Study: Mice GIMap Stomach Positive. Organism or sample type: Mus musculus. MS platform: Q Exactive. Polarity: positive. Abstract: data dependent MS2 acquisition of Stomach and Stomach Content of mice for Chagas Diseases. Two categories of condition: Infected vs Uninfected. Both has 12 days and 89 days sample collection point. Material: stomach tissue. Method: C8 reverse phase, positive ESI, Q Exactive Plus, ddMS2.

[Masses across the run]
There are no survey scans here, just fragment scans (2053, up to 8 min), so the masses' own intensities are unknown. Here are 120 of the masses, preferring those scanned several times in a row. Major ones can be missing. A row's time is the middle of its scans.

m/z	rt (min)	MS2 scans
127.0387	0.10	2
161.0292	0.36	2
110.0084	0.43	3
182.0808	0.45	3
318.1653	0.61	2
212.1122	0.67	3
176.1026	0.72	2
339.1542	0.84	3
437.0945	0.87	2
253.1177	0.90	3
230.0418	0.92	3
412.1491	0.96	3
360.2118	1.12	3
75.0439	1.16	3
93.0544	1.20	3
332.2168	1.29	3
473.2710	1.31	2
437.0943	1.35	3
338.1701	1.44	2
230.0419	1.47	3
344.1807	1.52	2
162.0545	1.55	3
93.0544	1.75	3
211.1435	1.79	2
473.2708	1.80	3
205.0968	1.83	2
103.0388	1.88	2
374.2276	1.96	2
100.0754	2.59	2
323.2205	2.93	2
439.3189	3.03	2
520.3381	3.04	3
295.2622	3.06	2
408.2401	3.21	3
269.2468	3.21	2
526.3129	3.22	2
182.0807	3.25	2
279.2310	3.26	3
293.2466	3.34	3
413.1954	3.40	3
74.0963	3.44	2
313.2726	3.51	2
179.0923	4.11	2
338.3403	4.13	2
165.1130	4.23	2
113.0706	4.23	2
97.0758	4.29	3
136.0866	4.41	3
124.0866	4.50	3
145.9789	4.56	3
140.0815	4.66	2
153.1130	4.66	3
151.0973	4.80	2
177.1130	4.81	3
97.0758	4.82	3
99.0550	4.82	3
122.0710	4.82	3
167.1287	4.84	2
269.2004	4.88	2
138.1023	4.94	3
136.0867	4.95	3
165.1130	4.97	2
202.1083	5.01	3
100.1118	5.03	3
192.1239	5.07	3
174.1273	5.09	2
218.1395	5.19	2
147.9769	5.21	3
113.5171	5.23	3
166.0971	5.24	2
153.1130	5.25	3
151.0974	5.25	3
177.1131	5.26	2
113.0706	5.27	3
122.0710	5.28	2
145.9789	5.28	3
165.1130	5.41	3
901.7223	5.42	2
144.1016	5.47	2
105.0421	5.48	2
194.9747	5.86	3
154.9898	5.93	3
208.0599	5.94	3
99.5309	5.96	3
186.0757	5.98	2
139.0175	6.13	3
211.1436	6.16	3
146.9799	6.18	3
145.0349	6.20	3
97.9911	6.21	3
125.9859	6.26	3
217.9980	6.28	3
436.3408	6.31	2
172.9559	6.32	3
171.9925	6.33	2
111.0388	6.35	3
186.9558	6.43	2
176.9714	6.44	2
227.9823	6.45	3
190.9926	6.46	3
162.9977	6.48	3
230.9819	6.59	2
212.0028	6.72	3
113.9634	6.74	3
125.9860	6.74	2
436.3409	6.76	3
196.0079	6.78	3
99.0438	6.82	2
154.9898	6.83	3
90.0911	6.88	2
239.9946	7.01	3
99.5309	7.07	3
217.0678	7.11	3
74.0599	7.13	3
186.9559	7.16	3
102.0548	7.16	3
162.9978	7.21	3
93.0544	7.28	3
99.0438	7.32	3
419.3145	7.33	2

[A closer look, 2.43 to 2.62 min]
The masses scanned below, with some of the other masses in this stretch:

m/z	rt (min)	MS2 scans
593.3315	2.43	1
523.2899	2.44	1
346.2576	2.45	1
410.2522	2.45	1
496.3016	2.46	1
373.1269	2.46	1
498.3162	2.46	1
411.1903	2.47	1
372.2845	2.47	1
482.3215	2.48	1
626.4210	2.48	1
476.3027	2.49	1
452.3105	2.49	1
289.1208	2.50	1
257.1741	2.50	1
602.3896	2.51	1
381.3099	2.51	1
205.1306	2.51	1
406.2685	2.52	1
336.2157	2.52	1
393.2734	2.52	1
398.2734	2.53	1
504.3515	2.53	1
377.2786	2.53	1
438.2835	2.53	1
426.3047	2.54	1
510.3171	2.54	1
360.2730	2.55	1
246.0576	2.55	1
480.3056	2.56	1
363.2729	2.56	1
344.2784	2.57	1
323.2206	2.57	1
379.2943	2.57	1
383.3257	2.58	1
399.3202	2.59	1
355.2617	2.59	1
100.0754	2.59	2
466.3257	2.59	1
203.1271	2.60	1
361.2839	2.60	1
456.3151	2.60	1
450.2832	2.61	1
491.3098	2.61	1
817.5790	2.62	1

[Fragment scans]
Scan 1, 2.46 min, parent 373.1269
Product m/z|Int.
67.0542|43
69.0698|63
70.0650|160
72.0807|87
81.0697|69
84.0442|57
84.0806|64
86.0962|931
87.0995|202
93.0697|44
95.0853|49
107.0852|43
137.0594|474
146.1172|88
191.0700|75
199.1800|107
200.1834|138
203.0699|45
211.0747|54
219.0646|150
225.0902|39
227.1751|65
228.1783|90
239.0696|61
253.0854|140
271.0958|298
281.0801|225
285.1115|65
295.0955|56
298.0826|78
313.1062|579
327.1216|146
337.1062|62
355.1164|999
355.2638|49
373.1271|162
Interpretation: Mass differences fit H2O to 355.1164, CH2O2 to 327.1216, C2H4O2 to 313.1062. Candidate ion formulas, none certain: C12H25N2O9S+, score 0.58. Top candidate: [M+H]+ of C12H24N2O9S. Under C12H25N2O9S+: peaks explained: 355.1164 C12H23N2O8S+, 337.1062 C12H21N2O7S+, 327.1216 C11H23N2O7S+, 313.1062 C10H21N2O7S+, 295.0955 C10H19N2O6S+, 285.1115 C9H21N2O6S+, 281.0801 C9H17N2O6S+, 271.0958 C8H19N2O6S+, 253.0854 C8H17N2O5S+, 239.0696 C7H15N2O5S+, 211.0747 C6H15N2O4S+, 203.0699 C12H11O3+, 199.1800 C11H23N2O+, 191.0700 C11H11O3+, 146.1172 C7H16NO2+, 137.0594 C8H9O2+, 107.0852 C8H11+, 95.0853 C7H11+, 93.0697 C7H9+, 86.0962 C5H12N+, 84.0806 C5H10N+, 84.0442 C4H6NO+, 81.0697 C6H9+, 72.0807 C4H10N+, 70.0650 C4H8N+, 69.0698 C5H9+, 67.0542 C5H7+.

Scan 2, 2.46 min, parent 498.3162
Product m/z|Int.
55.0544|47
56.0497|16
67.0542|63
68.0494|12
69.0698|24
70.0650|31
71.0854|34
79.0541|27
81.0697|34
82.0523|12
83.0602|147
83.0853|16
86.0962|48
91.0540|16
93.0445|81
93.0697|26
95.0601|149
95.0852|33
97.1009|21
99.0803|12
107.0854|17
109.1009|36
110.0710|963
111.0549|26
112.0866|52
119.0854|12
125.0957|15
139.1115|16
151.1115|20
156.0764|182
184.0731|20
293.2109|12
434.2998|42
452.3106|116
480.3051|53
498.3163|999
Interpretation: Mass differences fit CH2O2 to 452.3106. Candidate ion formulas, none certain: C25H44N3O7+, score 0.84. Top candidate: [M+H]+ of C25H43N3O7. Under C25H44N3O7+: assigned ions: 480.3051 C25H42N3O6+, 452.3106 C24H42N3O5+, 434.2998 C24H40N3O4+, 156.0764 C6H10N3O2+, 112.0866 C5H10N3+, 110.0710 C5H8N3+, 95.0601 C5H7N2+, 93.0445 C5H5N2+, 86.0962 C5H12N+, 83.0602 C4H7N2+, 67.0542 C5H7+, 55.0544 C4H7+.

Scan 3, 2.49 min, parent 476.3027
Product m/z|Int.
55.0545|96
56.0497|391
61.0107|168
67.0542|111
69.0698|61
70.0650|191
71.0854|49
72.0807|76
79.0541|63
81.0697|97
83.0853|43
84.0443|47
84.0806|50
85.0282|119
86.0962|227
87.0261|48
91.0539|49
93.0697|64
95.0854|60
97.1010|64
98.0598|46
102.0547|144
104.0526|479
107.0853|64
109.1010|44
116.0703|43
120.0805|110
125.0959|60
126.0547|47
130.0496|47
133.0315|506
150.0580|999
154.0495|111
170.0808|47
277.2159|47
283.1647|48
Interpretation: Candidate ion formulas, none certain: C24H46NO6S+, score 0.85. Under C24H46NO6S+: peaks explained: 277.2159 C18H29O2+, 170.0808 C8H12NO3+, 154.0495 C7H8NO3+, 150.0580 C5H12NO2S+, 133.0315 C5H9O2S+, 130.0496 C5H8NO3+, 126.0547 C6H8NO2+, 125.0959 C8H13O+, 120.0805 C8H10N+, 116.0703 C5H10NO2+, 109.1010 C8H13+, 107.0853 C8H11+, 104.0526 C4H10NS+, 102.0547 C4H8NO2+, 98.0598 C5H8NO+, 97.1010 C7H13+, 95.0854 C7H11+, 93.0697 C7H9+, 91.0539 C7H7+, 87.0261 C4H7S+, 86.0962 C5H12N+, 85.0282 C4H5O2+, 84.0806 C5H10N+, 84.0443 C4H6NO+, 83.0853 C6H11+, 81.0697 C6H9+, 79.0541 C6H7+, 72.0807 C4H10N+, 71.0854 C5H11+, 70.0650 C4H8N+, 69.0698 C5H9+, 67.0542 C5H7+, 61.0107 C2H5S+, 56.0497 C3H6N+, 55.0545 C4H7+.

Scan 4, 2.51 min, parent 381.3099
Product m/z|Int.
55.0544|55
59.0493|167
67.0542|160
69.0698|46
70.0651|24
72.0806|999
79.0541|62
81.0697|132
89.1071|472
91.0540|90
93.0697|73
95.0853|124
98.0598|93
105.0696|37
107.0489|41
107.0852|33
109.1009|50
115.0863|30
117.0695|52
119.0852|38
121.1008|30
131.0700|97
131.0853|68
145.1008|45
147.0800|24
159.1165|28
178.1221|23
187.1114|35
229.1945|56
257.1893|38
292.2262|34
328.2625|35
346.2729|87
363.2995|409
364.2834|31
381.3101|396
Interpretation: Likely formula C22H40N2O3 ([M+H]+, ion C22H41N2O3+). Confidence 0.81.
Assigned peaks: m/z 55.0544 C4H7+ | m/z 59.0493 C3H7O+ | m/z 67.0542 C5H7+ | m/z 69.0698 C5H9+ | m/z 72.0806 C4H10N+ | m/z 79.0541 C6H7+ | m/z 81.0697 C6H9+ | m/z 89.1071 C4H13N2+ | m/z 91.0540 C7H7+ | m/z 93.0697 C7H9+ | m/z 95.0853 C7H11+ | m/z 98.0598 C5H8NO+ | m/z 107.0489 C7H7O+ | m/z 109.1009 C8H13+ | m/z 117.0695 C9H9+ | m/z 131.0700 C6H11O3+ | m/z 131.0853 C10H11+ | m/z 145.1008 C11H13+ | m/z 346.2729 C22H36NO2+ (H2O + NH3 lost) | m/z 363.2995 C22H39N2O2+ (H2O lost) | m/z 381.3101 precursor
Ranked candidates for C22H40N2O3 [M+H]+: CCCCCC(O)C=CC1CCC(=O)C1CCCCC(=O)NCCCCN (in silico): 0.11 | not listed: 0.89

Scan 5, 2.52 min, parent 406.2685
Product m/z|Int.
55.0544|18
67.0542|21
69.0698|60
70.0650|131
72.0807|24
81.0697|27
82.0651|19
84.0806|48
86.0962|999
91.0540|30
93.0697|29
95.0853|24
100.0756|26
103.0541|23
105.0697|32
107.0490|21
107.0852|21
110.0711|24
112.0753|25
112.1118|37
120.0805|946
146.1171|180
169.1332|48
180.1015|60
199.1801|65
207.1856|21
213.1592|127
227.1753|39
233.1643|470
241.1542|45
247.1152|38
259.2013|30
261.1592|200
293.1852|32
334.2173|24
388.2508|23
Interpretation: Likely formula C22H35N3O4 ([M+H]+, ion C22H36N3O4+). Confidence 0.95. Likely class: Polypeptides.
Assigned peaks: m/z 69.0698 C5H9+ | m/z 70.0650 C4H8N+ | m/z 84.0806 C5H10N+ | m/z 86.0962 C5H12N+ | m/z 120.0805 C8H10N+ | m/z 146.1171 C7H16NO2+ | m/z 169.1332 C9H17N2O+ | m/z 180.1015 C10H14NO2+ | m/z 199.1801 C11H23N2O+ | m/z 213.1592 C11H21N2O2+ (C11H15NO2 lost) | m/z 233.1643 C14H21N2O+ (C8H15NO3 lost) | m/z 241.1542 C12H21N2O3+ (C10H15NO lost) | m/z 261.1592 C15H21N2O2+ (C7H15NO2 lost)

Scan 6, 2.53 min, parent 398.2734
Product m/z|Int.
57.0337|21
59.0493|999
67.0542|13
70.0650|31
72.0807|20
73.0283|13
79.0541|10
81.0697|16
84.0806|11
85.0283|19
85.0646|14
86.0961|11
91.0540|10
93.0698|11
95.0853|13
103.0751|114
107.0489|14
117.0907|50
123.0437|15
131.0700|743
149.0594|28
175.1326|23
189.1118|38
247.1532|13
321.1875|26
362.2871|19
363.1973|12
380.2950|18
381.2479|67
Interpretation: Likely formula C18H36O8 ([M+NH4]+, ion C18H40NO8+). Confidence 0.98.
Assigned peaks: m/z 59.0493 C3H7O+ | m/z 103.0751 C5H11O2+ | m/z 117.0907 C6H13O2+ | m/z 131.0700 C6H11O3+ | m/z 381.2479 C18H37O8+ (NH3 lost)
Ranked candidates for C18H36O8 [M+NH4]+: CC(O)COC(C)COC(C)COC(C)COC(C)COC(C)C(=O)O (in silico): 0.20 | CC(O)COC(C)COC(C)COC(C)C(=O)OC(C)COC(C)CO: 0.03 | not listed: 0.77

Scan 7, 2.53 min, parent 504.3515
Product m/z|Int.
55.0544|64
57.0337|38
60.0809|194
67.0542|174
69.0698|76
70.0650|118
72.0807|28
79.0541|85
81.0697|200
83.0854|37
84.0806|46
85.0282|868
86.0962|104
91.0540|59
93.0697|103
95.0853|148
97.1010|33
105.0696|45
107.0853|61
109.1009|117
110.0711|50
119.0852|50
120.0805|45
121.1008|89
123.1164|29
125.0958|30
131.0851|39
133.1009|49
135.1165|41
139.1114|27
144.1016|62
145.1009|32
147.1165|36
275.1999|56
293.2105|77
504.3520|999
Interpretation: Candidate ion formulas, none certain: C26H50NO8+, score 0.78. Under C26H50NO8+: assigned ions: 275.1999 C18H27O2+, 147.1165 C11H15+, 135.1165 C10H15+, 133.1009 C10H13+, 131.0851 C10H11+, 121.1008 C9H13+, 119.0852 C9H11+, 109.1009 C8H13+, 107.0853 C8H11+, 105.0696 C8H9+, 95.0853 C7H11+, 93.0697 C7H9+, 91.0540 C7H7+, 85.0282 C4H5O2+, 83.0854 C6H11+, 81.0697 C6H9+, 79.0541 C6H7+, 69.0698 C5H9+, 67.0542 C5H7+, 57.0337 C3H5O+, 55.0544 C4H7+.

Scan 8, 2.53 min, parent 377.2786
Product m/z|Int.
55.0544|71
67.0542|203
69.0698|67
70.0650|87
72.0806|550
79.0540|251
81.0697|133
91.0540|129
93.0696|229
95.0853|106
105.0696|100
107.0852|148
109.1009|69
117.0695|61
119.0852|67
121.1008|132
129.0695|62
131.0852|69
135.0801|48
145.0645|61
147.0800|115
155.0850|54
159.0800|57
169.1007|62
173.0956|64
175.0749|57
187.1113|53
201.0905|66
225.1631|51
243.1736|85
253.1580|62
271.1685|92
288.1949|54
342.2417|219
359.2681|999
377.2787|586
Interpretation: Likely formula C22H36N2O3 ([M+H]+, ion C22H37N2O3+). Confidence 0.93.
Assigned peaks: m/z 55.0544 C4H7+ | m/z 67.0542 C5H7+ | m/z 69.0698 C5H9+ | m/z 70.0650 C4H8N+ | m/z 72.0806 C4H10N+ | m/z 79.0540 C6H7+ | m/z 81.0697 C6H9+ | m/z 91.0540 C7H7+ | m/z 93.0696 C7H9+ | m/z 95.0853 C7H11+ | m/z 105.0696 C8H9+ | m/z 107.0852 C8H11+ | m/z 109.1009 C8H13+ | m/z 117.0695 C9H9+ | m/z 119.0852 C9H11+ | m/z 121.1008 C9H13+ | m/z 129.0695 C10H9+ | m/z 131.0852 C10H11+ | m/z 135.0801 C9H11O+ | m/z 145.0645 C10H9O+ | m/z 147.0800 C10H11O+ | m/z 155.0850 C12H11+ | m/z 159.0800 C11H11O+ | m/z 169.1007 C13H13+ | m/z 173.0956 C12H13O+ | m/z 175.0749 C11H11O2+ | m/z 187.1113 C13H15O+ (C9H22N2O2 lost) | m/z 201.0905 C13H13O2+ | m/z 243.1736 C17H23O+ (C5H14N2O2 lost) | m/z 288.1949 C18H26NO2+ (C4H11NO lost) | m/z 342.2417 C22H32NO2+ (H2O + NH3 lost) | m/z 359.2681 C22H35N2O2+ (H2O lost) | m/z 377.2787 precursor

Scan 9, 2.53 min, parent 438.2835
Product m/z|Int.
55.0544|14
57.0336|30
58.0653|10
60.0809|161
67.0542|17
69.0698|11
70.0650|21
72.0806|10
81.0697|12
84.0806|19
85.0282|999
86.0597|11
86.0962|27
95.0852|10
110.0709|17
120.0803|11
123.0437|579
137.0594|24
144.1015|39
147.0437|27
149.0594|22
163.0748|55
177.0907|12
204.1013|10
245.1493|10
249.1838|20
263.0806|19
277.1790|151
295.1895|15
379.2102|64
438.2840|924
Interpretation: acylcarnitine; CAR 17:4;O2; C24H39NO6; [M+H]+. The places of the oxygens and of any double bond are not determined.
Assigned peaks: m/z 60.0809 C3H10N+ | m/z 85.0282 C4H5O2+ | m/z 123.0437 C7H7O2+ | m/z 163.0748 C10H11O2+ | m/z 277.1790 C17H25O3+ (C7H15NO3 lost) | m/z 379.2102 C21H31O6+ (C3H9N lost) | m/z 438.2840 precursor

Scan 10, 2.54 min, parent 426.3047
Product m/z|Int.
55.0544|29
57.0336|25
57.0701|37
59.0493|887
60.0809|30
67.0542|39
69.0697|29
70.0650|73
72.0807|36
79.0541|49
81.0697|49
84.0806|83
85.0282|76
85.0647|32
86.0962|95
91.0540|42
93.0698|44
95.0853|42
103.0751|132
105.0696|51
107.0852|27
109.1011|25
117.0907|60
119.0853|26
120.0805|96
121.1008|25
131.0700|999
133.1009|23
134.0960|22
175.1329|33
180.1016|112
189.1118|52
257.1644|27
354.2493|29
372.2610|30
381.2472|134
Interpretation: Mass differences fit C2H7N to 381.2472. Candidate ion formulas, none certain: C20H44NO8+, score 0.65. Under C20H44NO8+: fragment formulas: 381.2472 C18H37O8+, 189.1118 C9H17O4+, 180.1016 C10H14NO2+, 131.0700 C6H11O3+, 117.0907 C6H13O2+, 105.0696 C8H9+, 103.0751 C5H11O2+, 95.0853 C7H11+, 93.0698 C7H9+, 91.0540 C7H7+, 85.0282 C4H5O2+, 81.0697 C6H9+, 79.0541 C6H7+, 59.0493 C3H7O+.

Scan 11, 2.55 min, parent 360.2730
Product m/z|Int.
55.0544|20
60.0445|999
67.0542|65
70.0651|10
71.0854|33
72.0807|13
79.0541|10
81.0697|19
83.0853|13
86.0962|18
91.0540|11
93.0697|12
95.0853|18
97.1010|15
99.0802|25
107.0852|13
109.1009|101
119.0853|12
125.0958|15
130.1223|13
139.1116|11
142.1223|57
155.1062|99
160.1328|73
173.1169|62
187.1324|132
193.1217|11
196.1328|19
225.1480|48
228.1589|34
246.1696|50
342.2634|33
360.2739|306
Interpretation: Likely formula C19H37NO5 ([M+H]+, ion C19H38NO5+). Confidence 0.79.
Assigned peaks: m/z 60.0445 C2H6NO+ | m/z 67.0542 C5H7+ | m/z 109.1009 C8H13+ | m/z 142.1223 C8H16NO+ | m/z 155.1062 C9H15O2+ | m/z 160.1328 C8H18NO2+ | m/z 173.1169 C9H17O3+ (C10H21NO2 lost) | m/z 187.1324 C10H19O3+ (C9H19NO2 lost) | m/z 246.1696 C12H24NO4+ (C7H14O lost) | m/z 360.2739 precursor

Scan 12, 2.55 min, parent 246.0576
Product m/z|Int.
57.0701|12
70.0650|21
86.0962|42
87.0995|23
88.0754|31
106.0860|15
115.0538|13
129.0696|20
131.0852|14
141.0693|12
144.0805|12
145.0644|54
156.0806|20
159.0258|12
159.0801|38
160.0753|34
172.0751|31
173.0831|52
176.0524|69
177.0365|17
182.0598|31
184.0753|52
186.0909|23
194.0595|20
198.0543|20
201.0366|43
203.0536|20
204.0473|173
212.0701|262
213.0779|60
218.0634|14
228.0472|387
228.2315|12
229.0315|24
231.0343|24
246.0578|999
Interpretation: Likely formula C13H11NO2S ([M+H]+, ion C13H12NO2S+). Confidence 0.98.
Assigned peaks: m/z 129.0696 C10H9+ (C3H3NO2S lost) | m/z 145.0644 C10H9O+ (C3H3NOS lost) | m/z 156.0806 C11H10N+ (C2H2O2S lost) | m/z 159.0801 C11H11O+ (C2HNOS lost) | m/z 160.0753 C10H10NO+ (C3H2OS lost) | m/z 172.0751 C11H10NO+ (C2H2OS lost) | m/z 173.0831 C11H11NO+• | m/z 176.0524 C10H10NS+ (C3H2O2 lost) | m/z 177.0365 C10H9OS+ (C3H3NO lost) | m/z 182.0598 C12H8NO+ (CH4OS lost) | m/z 184.0753 C12H10NO+ (CH2OS lost) | m/z 186.0909 C12H12NO+ (COS lost) | m/z 194.0595 C13H8NO+ | m/z 198.0543 C12H8NO2+ (CH4S lost) | m/z 201.0366 C12H9OS+ (CH3NO lost) | m/z 204.0473 C11H10NOS+ (C2H2O lost) | m/z 212.0701 C13H10NO2+ (H2S lost) | m/z 213.0779 C13H11NO2+• | m/z 228.0472 C13H10NOS+ (H2O lost) | m/z 229.0315 C13H9O2S+ (NH3 lost) | m/z 246.0578 precursor

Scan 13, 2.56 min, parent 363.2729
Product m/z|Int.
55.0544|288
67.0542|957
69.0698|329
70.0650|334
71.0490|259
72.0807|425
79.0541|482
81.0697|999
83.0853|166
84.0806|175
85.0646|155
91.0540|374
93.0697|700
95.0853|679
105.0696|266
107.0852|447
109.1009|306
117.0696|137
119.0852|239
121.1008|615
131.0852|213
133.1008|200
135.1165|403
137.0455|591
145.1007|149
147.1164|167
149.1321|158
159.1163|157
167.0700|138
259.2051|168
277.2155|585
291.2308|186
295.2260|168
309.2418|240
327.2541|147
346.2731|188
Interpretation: Mass differences fit 3 H2O to 309.2418. By mass alone: 159.1163 C12H15+, 149.1321 C11H17+, 147.1164 C11H15+, 145.1007 C11H13+, 137.0455 C5H5N4O+, 135.1165 C10H15+, 133.1008 C10H13+, 131.0852 C10H11+, 121.1008 C9H13+, 119.0852 C9H11+, 117.0696 C9H9+, 109.1009 C8H13+, 107.0852 C8H11+, 105.0696 C8H9+, 95.0853 C7H11+, 93.0697 C7H9+, 91.0540 C7H7+, 85.0646 C5H9O+, 84.0806 C5H10N+, 83.0853 C6H11+, 81.0697 C6H9+, 79.0541 C6H7+, 72.0807 C4H10N+, 71.0490 C4H7O+, 70.0650 C4H8N+, 69.0698 C5H9+, 67.0542 C5H7+, 55.0544 C4H7+.

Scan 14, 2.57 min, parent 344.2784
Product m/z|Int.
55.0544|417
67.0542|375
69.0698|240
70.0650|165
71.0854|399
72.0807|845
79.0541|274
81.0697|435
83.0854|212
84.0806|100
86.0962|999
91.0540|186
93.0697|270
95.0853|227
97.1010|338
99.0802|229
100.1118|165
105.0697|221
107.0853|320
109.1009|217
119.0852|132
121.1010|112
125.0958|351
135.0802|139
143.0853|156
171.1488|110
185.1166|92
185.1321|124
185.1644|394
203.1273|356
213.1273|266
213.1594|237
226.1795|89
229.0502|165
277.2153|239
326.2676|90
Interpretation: Best ion formula, uncertain: C19H38NO4+. Confidence 0.88.
Assigned peaks: m/z 55.0544 C4H7+ | m/z 67.0542 C5H7+ | m/z 69.0698 C5H9+ | m/z 71.0854 C5H11+ | m/z 79.0541 C6H7+ | m/z 81.0697 C6H9+ | m/z 83.0854 C6H11+ | m/z 91.0540 C7H7+ | m/z 93.0697 C7H9+ | m/z 95.0853 C7H11+ | m/z 97.1010 C7H13+ | m/z 99.0802 C6H11O+ | m/z 105.0697 C8H9+ | m/z 107.0853 C8H11+ | m/z 109.1009 C8H13+ | m/z 119.0852 C9H11+ | m/z 121.1010 C9H13+ | m/z 125.0958 C8H13O+ | m/z 135.0802 C9H11O+ | m/z 143.0853 C11H11+ | m/z 185.1166 C10H17O3+ (C9H21NO lost) | m/z 185.1321 C14H17+ | m/z 203.1273 C10H19O4+ (C9H19N lost) | m/z 226.1795 C13H24NO2+ (C6H14O2 lost) | m/z 277.2153 C18H29O2+ | m/z 326.2676 C19H36NO3+ (H2O lost)

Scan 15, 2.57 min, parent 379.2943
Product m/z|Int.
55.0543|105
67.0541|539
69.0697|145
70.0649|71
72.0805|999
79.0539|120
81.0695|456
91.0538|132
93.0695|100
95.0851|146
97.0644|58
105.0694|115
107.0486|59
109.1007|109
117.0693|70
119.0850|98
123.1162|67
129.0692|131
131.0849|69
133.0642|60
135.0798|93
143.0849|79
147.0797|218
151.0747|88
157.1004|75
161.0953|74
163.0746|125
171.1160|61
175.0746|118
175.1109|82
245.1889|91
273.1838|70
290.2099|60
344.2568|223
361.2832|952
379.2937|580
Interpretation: Likely formula C22H38N2O3 ([M+H]+, ion C22H39N2O3+). Confidence 0.74.
Assigned peaks: m/z 55.0543 C4H7+ | m/z 67.0541 C5H7+ | m/z 69.0697 C5H9+ | m/z 70.0649 C4H8N+ | m/z 72.0805 C4H10N+ | m/z 79.0539 C6H7+ | m/z 81.0695 C6H9+ | m/z 91.0538 C7H7+ | m/z 93.0695 C7H9+ | m/z 95.0851 C7H11+ | m/z 97.0644 C6H9O+ | m/z 105.0694 C8H9+ | m/z 107.0486 C7H7O+ | m/z 109.1007 C8H13+ | m/z 117.0693 C9H9+ | m/z 119.0850 C9H11+ | m/z 123.1162 C9H15+ | m/z 129.0692 C10H9+ | m/z 131.0849 C10H11+ | m/z 133.0642 C9H9O+ | m/z 135.0798 C9H11O+ | m/z 143.0849 C11H11+ | m/z 147.0797 C10H11O+ | m/z 151.0747 C9H11O2+ | m/z 157.1004 C12H13+ | m/z 161.0953 C11H13O+ | m/z 163.0746 C10H11O2+ | m/z 171.1160 C13H15+ | m/z 175.0746 C11H11O2+ | m/z 175.1109 C12H15O+ | m/z 245.1889 C17H25O+ (C5H14N2O2 lost) | m/z 290.2099 C18H28NO2+ (C4H11NO lost) | m/z 344.2568 C22H34NO2+ (H2O + NH3 lost) | m/z 361.2832 C22H37N2O2+ (H2O lost) | m/z 379.2937 precursor

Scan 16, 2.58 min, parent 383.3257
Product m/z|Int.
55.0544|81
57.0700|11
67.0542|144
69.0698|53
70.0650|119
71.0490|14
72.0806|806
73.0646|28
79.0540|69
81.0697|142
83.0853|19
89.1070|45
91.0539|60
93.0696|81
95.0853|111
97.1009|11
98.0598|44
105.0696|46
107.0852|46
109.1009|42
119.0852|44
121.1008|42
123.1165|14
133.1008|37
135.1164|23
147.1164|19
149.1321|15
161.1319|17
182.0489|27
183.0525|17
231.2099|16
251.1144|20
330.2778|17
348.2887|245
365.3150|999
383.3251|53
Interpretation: Likely formula C22H42N2O3 ([M+H]+, ion C22H43N2O3+). Confidence 0.99.
Assigned peaks: m/z 55.0544 C4H7+ | m/z 67.0542 C5H7+ | m/z 69.0698 C5H9+ | m/z 70.0650 C4H8N+ | m/z 72.0806 C4H10N+ | m/z 79.0540 C6H7+ | m/z 81.0697 C6H9+ | m/z 89.1070 C4H13N2+ | m/z 91.0539 C7H7+ | m/z 93.0696 C7H9+ | m/z 95.0853 C7H11+ | m/z 98.0598 C5H8NO+ | m/z 105.0696 C8H9+ | m/z 107.0852 C8H11+ | m/z 109.1009 C8H13+ | m/z 119.0852 C9H11+ | m/z 121.1008 C9H13+ | m/z 348.2887 C22H38NO2+ (H2O + NH3 lost) | m/z 365.3150 C22H41N2O2+ (H2O lost) | m/z 383.3251 precursor

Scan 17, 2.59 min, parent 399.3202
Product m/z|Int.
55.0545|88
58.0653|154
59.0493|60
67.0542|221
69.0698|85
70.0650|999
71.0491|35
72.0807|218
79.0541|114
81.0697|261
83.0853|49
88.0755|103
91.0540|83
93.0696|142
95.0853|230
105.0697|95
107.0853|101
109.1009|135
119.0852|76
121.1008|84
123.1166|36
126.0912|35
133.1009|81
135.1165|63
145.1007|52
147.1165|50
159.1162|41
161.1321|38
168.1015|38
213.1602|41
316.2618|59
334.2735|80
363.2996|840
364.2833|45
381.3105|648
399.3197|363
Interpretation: Likely formula C22H42N2O4 ([M+H]+, ion C22H43N2O4+). Confidence 0.92.
Assigned peaks: m/z 55.0545 C4H7+ | m/z 58.0653 C3H8N+ | m/z 59.0493 C3H7O+ | m/z 67.0542 C5H7+ | m/z 69.0698 C5H9+ | m/z 70.0650 C4H8N+ | m/z 72.0807 C4H10N+ | m/z 79.0541 C6H7+ | m/z 81.0697 C6H9+ | m/z 83.0853 C6H11+ | m/z 88.0755 C4H10NO+ | m/z 91.0540 C7H7+ | m/z 93.0696 C7H9+ | m/z 95.0853 C7H11+ | m/z 105.0697 C8H9+ | m/z 107.0853 C8H11+ | m/z 109.1009 C8H13+ | m/z 119.0852 C9H11+ | m/z 121.1008 C9H13+ | m/z 133.1009 C10H13+ | m/z 135.1165 C10H15+ | m/z 145.1007 C11H13+ | m/z 147.1165 C11H15+ | m/z 159.1162 C12H15+ | m/z 213.1602 C11H21N2O2+ (C11H22O2 lost) | m/z 316.2618 C21H34NO+ | m/z 334.2735 C21H36NO2+ | m/z 363.2996 C22H39N2O2+ (2 H2O lost) | m/z 364.2833 C22H38NO3+ (H2O + NH3 lost) | m/z 381.3105 C22H41N2O3+ (H2O lost) | m/z 399.3197 precursor

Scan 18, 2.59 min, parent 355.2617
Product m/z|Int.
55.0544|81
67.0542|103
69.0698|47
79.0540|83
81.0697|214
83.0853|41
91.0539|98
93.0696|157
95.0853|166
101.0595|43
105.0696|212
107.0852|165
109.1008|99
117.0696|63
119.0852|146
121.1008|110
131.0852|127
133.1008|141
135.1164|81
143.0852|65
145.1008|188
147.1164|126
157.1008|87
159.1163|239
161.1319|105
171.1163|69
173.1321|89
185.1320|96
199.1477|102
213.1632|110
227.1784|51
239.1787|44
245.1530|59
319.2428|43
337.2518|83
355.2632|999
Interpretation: Ion formula C24H35O2+; adduct and structure open. Confidence 1.00.
Assigned peaks: m/z 55.0544 C4H7+ | m/z 67.0542 C5H7+ | m/z 69.0698 C5H9+ | m/z 79.0540 C6H7+ | m/z 81.0697 C6H9+ | m/z 83.0853 C6H11+ | m/z 91.0539 C7H7+ | m/z 93.0696 C7H9+ | m/z 95.0853 C7H11+ | m/z 101.0595 C5H9O2+ | m/z 105.0696 C8H9+ | m/z 107.0852 C8H11+ | m/z 109.1008 C8H13+ | m/z 117.0696 C9H9+ | m/z 119.0852 C9H11+ | m/z 121.1008 C9H13+ | m/z 131.0852 C10H11+ | m/z 133.1008 C10H13+ | m/z 135.1164 C10H15+ | m/z 143.0852 C11H11+ | m/z 145.1008 C11H13+ | m/z 147.1164 C11H15+ | m/z 157.1008 C12H13+ (C12H22O2 lost) | m/z 159.1163 C12H15+ (C12H20O2 lost) | m/z 161.1319 C12H17+ (C12H18O2 lost) | m/z 171.1163 C13H15+ (C11H20O2 lost) | m/z 173.1321 C13H17+ (C11H18O2 lost) | m/z 185.1320 C14H17+ (C10H18O2 lost) | m/z 199.1477 C15H19+ (C9H16O2 lost) | m/z 213.1632 C16H21+ (C8H14O2 lost) | m/z 227.1784 C17H23+ (C7H12O2 lost) | m/z 239.1787 C18H23+ (C6H12O2 lost) | m/z 245.1530 C16H21O2+ (C8H14 lost) | m/z 337.2518 C24H33O+ (H2O lost) | m/z 355.2632 precursor

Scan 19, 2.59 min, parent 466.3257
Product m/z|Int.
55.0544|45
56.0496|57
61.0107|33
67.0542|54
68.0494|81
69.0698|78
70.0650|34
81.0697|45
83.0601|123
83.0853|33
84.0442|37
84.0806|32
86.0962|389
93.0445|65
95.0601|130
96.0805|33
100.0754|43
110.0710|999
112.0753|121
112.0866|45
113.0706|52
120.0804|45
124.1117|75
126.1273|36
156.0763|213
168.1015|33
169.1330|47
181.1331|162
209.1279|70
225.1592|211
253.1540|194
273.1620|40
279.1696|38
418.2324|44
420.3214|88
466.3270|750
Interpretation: C25H44N3O5+ fits the precursor's mass; [M+H]+ of C25H43N3O5. Structure not assigned.
Assigned peaks: m/z 55.0544 C4H7+ | m/z 56.0496 C3H6N+ | m/z 67.0542 C5H7+ | m/z 68.0494 C4H6N+ | m/z 69.0698 C5H9+ | m/z 81.0697 C6H9+ | m/z 83.0601 C4H7N2+ | m/z 86.0962 C5H12N+ | m/z 93.0445 C5H5N2+ | m/z 95.0601 C5H7N2+ | m/z 100.0754 C5H10NO+ | m/z 110.0710 C5H8N3+ | m/z 112.0866 C5H10N3+ | m/z 113.0706 C5H9N2O+ | m/z 120.0804 C8H10N+ | m/z 124.1117 C8H14N+ | m/z 156.0763 C6H10N3O2+ | m/z 169.1330 C9H17N2O+ | m/z 181.1331 C10H17N2O+ | m/z 209.1279 C11H17N2O2+ | m/z 225.1592 C12H21N2O2+ | m/z 253.1540 C13H21N2O3+ | m/z 420.3214 C24H42N3O3+ (CH2O2 lost) | m/z 466.3270 precursor

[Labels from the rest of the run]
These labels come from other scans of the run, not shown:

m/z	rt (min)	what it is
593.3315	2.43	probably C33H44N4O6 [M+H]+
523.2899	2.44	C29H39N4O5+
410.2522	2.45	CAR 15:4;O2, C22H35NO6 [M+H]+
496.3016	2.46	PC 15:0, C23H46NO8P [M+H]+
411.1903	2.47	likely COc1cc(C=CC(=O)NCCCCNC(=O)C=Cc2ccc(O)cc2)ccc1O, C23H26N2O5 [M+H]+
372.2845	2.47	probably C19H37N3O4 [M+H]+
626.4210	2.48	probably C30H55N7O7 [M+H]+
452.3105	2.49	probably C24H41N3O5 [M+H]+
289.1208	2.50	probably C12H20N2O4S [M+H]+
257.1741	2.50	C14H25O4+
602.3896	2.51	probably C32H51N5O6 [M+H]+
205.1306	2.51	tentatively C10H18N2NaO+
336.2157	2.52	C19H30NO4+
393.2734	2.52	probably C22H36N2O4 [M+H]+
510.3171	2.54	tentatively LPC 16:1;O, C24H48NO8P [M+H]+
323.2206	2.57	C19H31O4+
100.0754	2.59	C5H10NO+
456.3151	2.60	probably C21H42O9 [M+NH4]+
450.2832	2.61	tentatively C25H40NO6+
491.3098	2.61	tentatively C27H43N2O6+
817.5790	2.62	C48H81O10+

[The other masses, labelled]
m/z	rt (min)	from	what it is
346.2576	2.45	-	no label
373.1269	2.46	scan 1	no label
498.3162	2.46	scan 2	no label
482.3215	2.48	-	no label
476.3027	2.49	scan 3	no label
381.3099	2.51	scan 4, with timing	probably [M+H-H2O]+ of the molecule that gives 399.3202 (C22H42N2O4)
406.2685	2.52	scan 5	probably C22H35N3O4 [M+H]+
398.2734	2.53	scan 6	probably C18H36O8 [M+NH4]+
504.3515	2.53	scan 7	no label
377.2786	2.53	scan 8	probably C22H36N2O3 [M+H]+
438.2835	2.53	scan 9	CAR 17:4;O2, C24H39NO6 [M+H]+
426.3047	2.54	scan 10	no label
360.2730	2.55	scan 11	probably C19H37NO5 [M+H]+
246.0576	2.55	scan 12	probably C13H11NO2S [M+H]+
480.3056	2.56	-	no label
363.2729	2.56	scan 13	no label
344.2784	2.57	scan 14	tentatively C19H38NO4+
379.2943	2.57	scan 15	probably C22H38N2O3 [M+H]+
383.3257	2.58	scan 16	probably C22H42N2O3 [M+H]+
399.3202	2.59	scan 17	probably C22H42N2O4 [M+H]+
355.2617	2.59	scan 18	C24H35O2+
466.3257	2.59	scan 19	probably C25H43N3O5 [M+H]+
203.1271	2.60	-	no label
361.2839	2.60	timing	probably [M+H-H2O]+ of the molecule that gives 379.2943 (C22H38N2O3)

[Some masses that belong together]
- At 2.57 min, 2 masses probably come from one molecule, C22H38N2O3: 379.2943 [M+H]+ and 361.2839 [M+H-H2O]+.
- At 2.59 min, 2 masses probably come from one molecule, C22H42N2O4: 399.3202 [M+H]+ and 381.3099 [M+H-H2O]+.